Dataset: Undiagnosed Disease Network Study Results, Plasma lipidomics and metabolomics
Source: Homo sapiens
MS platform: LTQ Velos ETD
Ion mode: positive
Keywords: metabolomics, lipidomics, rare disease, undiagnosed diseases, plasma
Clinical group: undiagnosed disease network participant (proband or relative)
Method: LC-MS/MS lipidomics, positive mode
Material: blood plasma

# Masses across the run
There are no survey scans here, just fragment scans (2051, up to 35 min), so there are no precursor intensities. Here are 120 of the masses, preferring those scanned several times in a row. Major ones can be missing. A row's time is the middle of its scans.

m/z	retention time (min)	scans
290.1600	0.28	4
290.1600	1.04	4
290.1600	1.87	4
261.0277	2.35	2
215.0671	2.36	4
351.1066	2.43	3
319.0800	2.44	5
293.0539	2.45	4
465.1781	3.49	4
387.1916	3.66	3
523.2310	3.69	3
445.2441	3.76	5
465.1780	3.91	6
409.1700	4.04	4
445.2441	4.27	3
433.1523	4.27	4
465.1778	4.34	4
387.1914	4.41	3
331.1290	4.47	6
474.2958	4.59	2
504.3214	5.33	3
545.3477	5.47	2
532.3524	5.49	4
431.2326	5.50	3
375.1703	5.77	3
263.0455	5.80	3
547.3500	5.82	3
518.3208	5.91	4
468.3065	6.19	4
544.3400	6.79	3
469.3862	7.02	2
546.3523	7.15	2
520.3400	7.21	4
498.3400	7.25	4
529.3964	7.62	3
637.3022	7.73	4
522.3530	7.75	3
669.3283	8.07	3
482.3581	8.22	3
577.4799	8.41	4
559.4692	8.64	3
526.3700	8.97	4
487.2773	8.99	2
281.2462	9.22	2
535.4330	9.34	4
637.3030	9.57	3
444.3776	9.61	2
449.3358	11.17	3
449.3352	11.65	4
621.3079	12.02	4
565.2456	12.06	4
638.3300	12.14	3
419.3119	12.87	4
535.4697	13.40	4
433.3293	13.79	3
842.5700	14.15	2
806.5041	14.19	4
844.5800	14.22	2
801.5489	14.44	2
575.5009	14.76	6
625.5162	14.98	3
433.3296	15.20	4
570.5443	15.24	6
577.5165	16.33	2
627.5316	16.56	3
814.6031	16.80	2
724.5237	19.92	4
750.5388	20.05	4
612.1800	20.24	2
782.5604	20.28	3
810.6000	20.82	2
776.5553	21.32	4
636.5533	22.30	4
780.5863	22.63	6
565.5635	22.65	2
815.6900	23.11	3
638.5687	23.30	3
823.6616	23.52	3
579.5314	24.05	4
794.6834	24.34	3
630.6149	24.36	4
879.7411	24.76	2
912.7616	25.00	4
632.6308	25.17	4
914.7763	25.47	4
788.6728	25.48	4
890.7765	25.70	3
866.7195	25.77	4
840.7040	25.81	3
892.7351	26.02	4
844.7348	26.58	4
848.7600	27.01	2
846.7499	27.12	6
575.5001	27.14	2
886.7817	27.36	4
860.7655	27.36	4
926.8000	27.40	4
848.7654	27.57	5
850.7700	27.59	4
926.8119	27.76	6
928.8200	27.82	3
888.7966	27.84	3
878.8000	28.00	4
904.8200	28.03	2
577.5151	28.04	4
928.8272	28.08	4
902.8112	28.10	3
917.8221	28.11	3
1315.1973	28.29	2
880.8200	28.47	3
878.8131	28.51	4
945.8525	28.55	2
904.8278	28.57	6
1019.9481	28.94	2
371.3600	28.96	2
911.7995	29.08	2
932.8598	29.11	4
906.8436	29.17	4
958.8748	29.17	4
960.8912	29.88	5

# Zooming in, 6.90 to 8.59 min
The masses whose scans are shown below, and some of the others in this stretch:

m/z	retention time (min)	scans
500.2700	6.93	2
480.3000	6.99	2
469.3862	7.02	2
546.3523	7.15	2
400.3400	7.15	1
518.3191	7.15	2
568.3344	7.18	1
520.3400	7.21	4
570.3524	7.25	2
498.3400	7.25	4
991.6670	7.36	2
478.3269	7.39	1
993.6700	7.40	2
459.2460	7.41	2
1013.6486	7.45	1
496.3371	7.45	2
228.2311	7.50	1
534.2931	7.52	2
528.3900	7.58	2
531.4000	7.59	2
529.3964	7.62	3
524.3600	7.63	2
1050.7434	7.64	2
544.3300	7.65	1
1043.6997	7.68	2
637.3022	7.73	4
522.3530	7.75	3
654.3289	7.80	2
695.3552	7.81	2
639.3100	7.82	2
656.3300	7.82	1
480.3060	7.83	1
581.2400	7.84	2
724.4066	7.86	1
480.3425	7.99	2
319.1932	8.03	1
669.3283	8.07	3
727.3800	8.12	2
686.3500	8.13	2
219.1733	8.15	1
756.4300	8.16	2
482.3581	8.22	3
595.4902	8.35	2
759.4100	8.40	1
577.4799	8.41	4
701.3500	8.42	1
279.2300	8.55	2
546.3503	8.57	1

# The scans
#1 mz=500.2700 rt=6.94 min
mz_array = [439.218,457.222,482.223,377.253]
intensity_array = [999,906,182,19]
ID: Composition C23H44NNaO7P+; not identified further. A better scan would help confirm this.

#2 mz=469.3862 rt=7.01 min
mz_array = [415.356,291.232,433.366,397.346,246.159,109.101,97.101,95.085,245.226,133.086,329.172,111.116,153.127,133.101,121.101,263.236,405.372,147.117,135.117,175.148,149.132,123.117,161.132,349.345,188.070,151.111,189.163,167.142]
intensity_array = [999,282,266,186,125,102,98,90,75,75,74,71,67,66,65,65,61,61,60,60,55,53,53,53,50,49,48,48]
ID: Ion C28H53O5+, likely [M+H]+ of C28H52O5; structure open. Confidence 0.71.
Assigned peaks: m/z 95.085 C7H11+ | m/z 97.101 C7H13+ | m/z 109.101 C8H13+ | m/z 111.116 C8H15+ | m/z 121.101 C9H13+ | m/z 123.117 C9H15+ | m/z 133.101 C10H13+ | m/z 135.117 C10H15+ | m/z 147.117 C11H15+ | m/z 149.132 C11H17+ | m/z 151.111 C10H15O+ | m/z 153.127 C10H17O+ | m/z 161.132 C12H17+ | m/z 167.142 C11H19O+ | m/z 175.148 C13H19+ | m/z 189.163 C14H21+ | m/z 245.226 C18H29+ | m/z 263.236 C18H31O+ | m/z 349.345 C24H45O+ | m/z 397.346 C28H45O+ | m/z 405.372 C27H49O2+ | m/z 415.356 C28H47O2+ | m/z 433.366 C28H49O3+

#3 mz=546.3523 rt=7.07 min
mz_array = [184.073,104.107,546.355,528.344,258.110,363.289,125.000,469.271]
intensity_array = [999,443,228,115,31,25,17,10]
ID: [M+H]+ of LPC 20:3, C28H52NO7P (rule-based lipid annotation).
Assigned peaks: m/z 104.107 C5H14NO+ | m/z 184.073 C5H15NO4P+ | m/z 528.344 C28H51NO6P+ | m/z 546.355 precursor

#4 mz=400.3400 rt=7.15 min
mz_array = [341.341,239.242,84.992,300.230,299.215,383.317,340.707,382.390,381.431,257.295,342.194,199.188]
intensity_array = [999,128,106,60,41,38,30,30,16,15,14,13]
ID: Composition C23H46NO4+; not identified further. Confidence 0.93.
Assigned peaks: m/z 84.992 C3HO3+ | m/z 341.341 C22H45O2+

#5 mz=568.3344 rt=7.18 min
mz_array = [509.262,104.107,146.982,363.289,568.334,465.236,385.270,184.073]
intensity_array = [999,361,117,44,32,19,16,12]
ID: Elutes with scan 3, and the two masses fit one molecule, C28H52NO7P, as [M+H]+ there and [M+Na]+ here. The ion is then C28H52NNaO7P+.
Assigned peaks: m/z 104.107 C5H14NO+ | m/z 146.982 C2H5NaO4P+ | m/z 363.289 C23H39O3+ | m/z 509.262 C25H43NaO7P+ | m/z 568.334 precursor

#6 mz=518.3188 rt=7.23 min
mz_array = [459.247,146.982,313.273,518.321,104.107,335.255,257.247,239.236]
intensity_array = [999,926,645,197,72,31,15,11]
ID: A weak lead: LPC 16:0, C24H50NO7P, [M+Na]+. Confidence 0.64.
Assigned peaks: m/z 104.107 C5H14NO+ | m/z 146.982 C2H5NaO4P+ | m/z 313.273 C19H37O3+ | m/z 459.247 C21H41NaO7P+ | m/z 518.321 precursor

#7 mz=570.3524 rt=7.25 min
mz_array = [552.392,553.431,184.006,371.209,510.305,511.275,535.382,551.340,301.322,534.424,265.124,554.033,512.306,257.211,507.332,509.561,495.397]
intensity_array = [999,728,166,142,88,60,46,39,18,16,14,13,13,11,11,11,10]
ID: Composition C30H53NO7P+; not identified further. A better scan would help confirm this. Much of the strong signal is not assigned to this ion.

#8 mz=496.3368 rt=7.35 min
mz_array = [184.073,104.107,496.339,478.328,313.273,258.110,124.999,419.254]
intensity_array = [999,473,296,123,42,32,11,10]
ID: Level 3: LPC 16:0 | C24H50NO7P | [M+H]+.
Assigned peaks: m/z 104.107 C5H14NO+ | m/z 184.073 C5H15NO4P+ | m/z 313.273 C19H37O3+ | m/z 478.328 C24H49NO6P+ | m/z 496.339 precursor

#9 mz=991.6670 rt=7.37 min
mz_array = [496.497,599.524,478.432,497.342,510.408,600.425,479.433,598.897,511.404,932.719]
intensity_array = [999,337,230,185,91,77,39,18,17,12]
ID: Tentative composition C48H101N2O14P2+. Confidence 0.50.
Assigned peaks: m/z 496.497 C36H64+• | m/z 510.408 C37H52N+

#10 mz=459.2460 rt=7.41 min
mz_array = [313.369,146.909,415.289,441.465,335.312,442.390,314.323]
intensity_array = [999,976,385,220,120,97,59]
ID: Tentative composition C21H41NaO7P+.

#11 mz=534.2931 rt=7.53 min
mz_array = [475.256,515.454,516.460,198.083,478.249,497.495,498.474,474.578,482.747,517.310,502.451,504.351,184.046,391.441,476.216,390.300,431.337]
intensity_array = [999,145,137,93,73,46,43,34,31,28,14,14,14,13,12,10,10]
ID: Appears at about the same time as scan 8, and the two masses fit one molecule, C24H50NO7P, as [M+H]+ there and [M+K]+ here. Probably LPC 16:0, C24H50NO7P, as [M+K]+. A better scan would help confirm this. Confidence 0.74.
Assigned peaks: m/z 475.256 C22H45KO6P+

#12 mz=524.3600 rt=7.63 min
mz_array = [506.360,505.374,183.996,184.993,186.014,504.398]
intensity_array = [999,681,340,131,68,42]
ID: Tentative composition C26H53NO7P+. What was isolated is the M+2 isotope of that ion.

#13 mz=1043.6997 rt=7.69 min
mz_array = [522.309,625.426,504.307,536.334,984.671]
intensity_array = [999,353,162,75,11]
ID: Composition C52H105N2O14P2+; not identified further. A better scan would help confirm this. Much of the strong signal is not assigned to this ion.

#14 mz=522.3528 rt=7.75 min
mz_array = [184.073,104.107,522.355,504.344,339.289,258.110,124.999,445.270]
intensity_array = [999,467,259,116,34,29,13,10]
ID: Lipid: LPC 18:1 (C26H52NO7P, [M+H]+). The chain is known only by its carbons and double bonds.
Assigned peaks: m/z 104.107 C5H14NO+ | m/z 184.073 C5H15NO4P+ | m/z 504.344 C26H51NO6P+ | m/z 522.355 precursor

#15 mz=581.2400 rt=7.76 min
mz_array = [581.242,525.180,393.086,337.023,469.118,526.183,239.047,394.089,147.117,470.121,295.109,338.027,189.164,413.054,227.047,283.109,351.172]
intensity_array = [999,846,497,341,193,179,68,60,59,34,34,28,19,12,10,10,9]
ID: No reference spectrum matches. Tentative formulas, best first: C30H37N4O6S+ 0.08. Neutral losses: C4H8 to 525.180. By mass alone: 147.117 C11H15+.

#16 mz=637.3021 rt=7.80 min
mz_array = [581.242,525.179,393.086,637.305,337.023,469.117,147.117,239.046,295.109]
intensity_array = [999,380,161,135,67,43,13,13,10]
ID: Tentative composition C33H51O8P2+. Another ion of the same compound would help confirm this. Confidence 0.68.
Assigned peaks: m/z 337.023 C11H15O8P2+ | m/z 393.086 C15H23O8P2+ | m/z 469.117 C21H27O8P2+ | m/z 525.179 C25H35O8P2+ | m/z 581.242 C29H43O8P2+ | m/z 637.305 precursor

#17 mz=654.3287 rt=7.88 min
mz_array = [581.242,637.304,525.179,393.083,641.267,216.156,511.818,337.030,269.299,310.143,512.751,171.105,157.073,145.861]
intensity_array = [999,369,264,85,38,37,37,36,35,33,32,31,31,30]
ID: Tentative composition C33H54NO8P2+. Confidence 0.58.
Candidates for C33H50O8P2 [M+NH4]+, with the chance of each: CC(C)(C)c1ccc(OP2(=O)OCC3(CO2)COP(=O)(Oc2ccc(C(C)(C)C)cc2C(C)(C)C)OC3)c(C(C)(C)C)c1 (0.33) | not listed (0.67)
Assigned peaks: m/z 525.179 C25H35O8P2+ | m/z 581.242 C29H43O8P2+ | m/z 637.304 C33H51O8P2+

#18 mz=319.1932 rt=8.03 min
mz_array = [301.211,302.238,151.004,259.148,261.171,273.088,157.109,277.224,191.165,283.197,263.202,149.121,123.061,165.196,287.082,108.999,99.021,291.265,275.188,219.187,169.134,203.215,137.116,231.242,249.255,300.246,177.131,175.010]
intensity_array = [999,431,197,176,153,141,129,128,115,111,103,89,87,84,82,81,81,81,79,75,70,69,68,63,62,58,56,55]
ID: Tentative composition C15H28NO6+. What was isolated is the M+1 isotope of that ion.

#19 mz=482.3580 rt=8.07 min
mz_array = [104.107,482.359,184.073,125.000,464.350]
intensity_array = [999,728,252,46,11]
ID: Probably LPC O-16:0, C24H52NO6P, as [M+H]+. Confidence 0.84.
Assigned peaks: m/z 104.107 C5H14NO+ | m/z 125.000 C2H6O4P+ | m/z 184.073 C5H15NO4P+ | m/z 482.359 precursor

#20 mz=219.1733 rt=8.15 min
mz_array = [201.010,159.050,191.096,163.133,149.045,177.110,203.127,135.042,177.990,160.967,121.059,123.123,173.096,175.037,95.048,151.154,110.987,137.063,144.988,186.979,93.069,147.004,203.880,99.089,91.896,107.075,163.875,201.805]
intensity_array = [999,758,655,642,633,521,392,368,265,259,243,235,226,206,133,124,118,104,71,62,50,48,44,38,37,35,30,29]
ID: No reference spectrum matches. No confident formula.

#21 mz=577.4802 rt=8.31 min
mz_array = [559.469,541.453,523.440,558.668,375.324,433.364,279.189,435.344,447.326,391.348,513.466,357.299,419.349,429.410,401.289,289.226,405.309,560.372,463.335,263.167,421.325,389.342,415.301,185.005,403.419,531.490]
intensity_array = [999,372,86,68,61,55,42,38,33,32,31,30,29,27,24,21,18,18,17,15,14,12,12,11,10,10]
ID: Composition C36H65O5+; not identified further. A better scan would help confirm this. Confidence 0.97.
Assigned peaks: m/z 375.324 C25H43O2+ | m/z 559.469 C36H63O4+

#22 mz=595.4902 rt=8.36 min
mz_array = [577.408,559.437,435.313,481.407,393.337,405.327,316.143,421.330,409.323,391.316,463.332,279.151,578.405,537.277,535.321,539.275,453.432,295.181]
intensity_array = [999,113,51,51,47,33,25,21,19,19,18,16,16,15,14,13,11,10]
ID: Tentative composition C36H67O6+. Another ion of the same compound would help confirm this. Much of the strong signal is not assigned to this ion.

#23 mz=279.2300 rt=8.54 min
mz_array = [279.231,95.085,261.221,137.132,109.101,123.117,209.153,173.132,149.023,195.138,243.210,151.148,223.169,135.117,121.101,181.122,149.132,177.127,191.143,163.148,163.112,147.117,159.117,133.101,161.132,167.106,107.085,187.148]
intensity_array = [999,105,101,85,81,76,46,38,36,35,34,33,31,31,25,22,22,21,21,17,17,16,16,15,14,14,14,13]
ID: Composition C18H31O2+; not identified further. Confidence 1.00.
Assigned peaks: m/z 95.085 C7H11+ | m/z 107.085 C8H11+ | m/z 109.101 C8H13+ | m/z 121.101 C9H13+ | m/z 123.117 C9H15+ | m/z 133.101 C10H13+ | m/z 135.117 C10H15+ | m/z 137.132 C10H17+ | m/z 147.117 C11H15+ | m/z 149.132 C11H17+ | m/z 151.148 C11H19+ | m/z 161.132 C12H17+ | m/z 163.112 C11H15O+ | m/z 163.148 C12H19+ | m/z 167.106 C10H15O2+ | m/z 177.127 C12H17O+ | m/z 181.122 C11H17O2+ | m/z 191.143 C13H19O+ | m/z 195.138 C12H19O2+ | m/z 209.153 C13H21O2+ | m/z 223.169 C14H23O2+ | m/z 243.210 C18H27+ | m/z 261.221 C18H29O+ | m/z 279.231 precursor

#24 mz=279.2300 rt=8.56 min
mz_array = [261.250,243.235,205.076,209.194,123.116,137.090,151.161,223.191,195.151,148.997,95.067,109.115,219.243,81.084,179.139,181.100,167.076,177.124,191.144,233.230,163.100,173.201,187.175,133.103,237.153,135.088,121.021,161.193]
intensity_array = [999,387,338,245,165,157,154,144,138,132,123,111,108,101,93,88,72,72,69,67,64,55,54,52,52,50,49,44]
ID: Composition C18H31O2+; not identified further. A better scan would help confirm this. Much of the strong signal is not assigned to this ion.

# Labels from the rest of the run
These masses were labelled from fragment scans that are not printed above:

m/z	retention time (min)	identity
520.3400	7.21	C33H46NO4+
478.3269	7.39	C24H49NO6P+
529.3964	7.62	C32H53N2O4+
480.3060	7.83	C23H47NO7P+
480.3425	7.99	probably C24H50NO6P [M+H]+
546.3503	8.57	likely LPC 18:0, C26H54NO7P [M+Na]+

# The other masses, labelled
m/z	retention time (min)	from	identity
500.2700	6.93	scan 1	probably C23H44NNaO7P+
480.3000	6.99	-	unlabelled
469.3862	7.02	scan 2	probably C28H52O5 [M+H]+
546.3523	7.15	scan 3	LPC 20:3, C28H52NO7P [M+H]+
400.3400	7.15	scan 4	C23H46NO4+
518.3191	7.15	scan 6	tentatively LPC 16:0, C24H50NO7P [M+Na]+
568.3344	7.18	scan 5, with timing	probably [M+Na]+ of the molecule that gives 546.3523 (LPC 20:3)
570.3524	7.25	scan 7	probably C30H53NO7P+ (the spectrum may be mixed)
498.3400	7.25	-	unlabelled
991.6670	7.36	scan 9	tentatively C48H101N2O14P2+
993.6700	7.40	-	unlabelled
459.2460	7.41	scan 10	tentatively C21H41NaO7P+
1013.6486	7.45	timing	probably [2M+Na]+ of the molecule that gives 496.3371 (LPC 16:0)
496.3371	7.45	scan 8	LPC 16:0, C24H50NO7P [M+H]+
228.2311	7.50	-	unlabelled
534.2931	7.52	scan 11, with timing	probably [M+K]+ of the molecule that gives 496.3371 (LPC 16:0)
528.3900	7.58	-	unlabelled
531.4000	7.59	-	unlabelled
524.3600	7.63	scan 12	perhaps an isotope peak of C26H53NO7P+
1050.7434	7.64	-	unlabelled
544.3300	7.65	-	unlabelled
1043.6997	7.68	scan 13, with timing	probably [2M+H]+ of the molecule that gives 522.3530 (LPC 18:1)
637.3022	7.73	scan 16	tentatively C33H51O8P2+
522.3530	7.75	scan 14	LPC 18:1, C26H52NO7P [M+H]+
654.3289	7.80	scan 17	tentatively C33H54NO8P2+
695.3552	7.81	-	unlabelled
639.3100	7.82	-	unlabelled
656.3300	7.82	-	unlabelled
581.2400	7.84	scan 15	unlabelled
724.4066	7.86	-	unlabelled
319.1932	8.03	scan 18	perhaps an isotope peak of C15H28NO6+
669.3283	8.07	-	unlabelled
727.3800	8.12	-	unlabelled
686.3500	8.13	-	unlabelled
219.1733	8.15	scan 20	unlabelled
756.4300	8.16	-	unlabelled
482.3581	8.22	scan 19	likely LPC O-16:0, C24H52NO6P [M+H]+
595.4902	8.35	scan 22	tentatively C36H67O6+ (the spectrum may be mixed)
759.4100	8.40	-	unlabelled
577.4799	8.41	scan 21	probably C36H65O5+
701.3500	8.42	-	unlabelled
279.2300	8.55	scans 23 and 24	C18H31O2+

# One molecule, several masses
- At 7.15 min, 2 masses probably come from one molecule, LPC 20:3 (C28H52NO7P): 546.3523 [M+H]+ and 568.3344 [M+Na]+.
- At 7.45 min, 3 masses probably come from one molecule, LPC 16:0 (C24H50NO7P): 496.3371 [M+H]+, 534.2931 [M+K]+ and 1013.6486 [2M+Na]+.
- At 7.75 min, 2 masses probably come from one molecule, LPC 18:1 (C26H52NO7P): 522.3530 [M+H]+ and 1043.6997 [2M+H]+.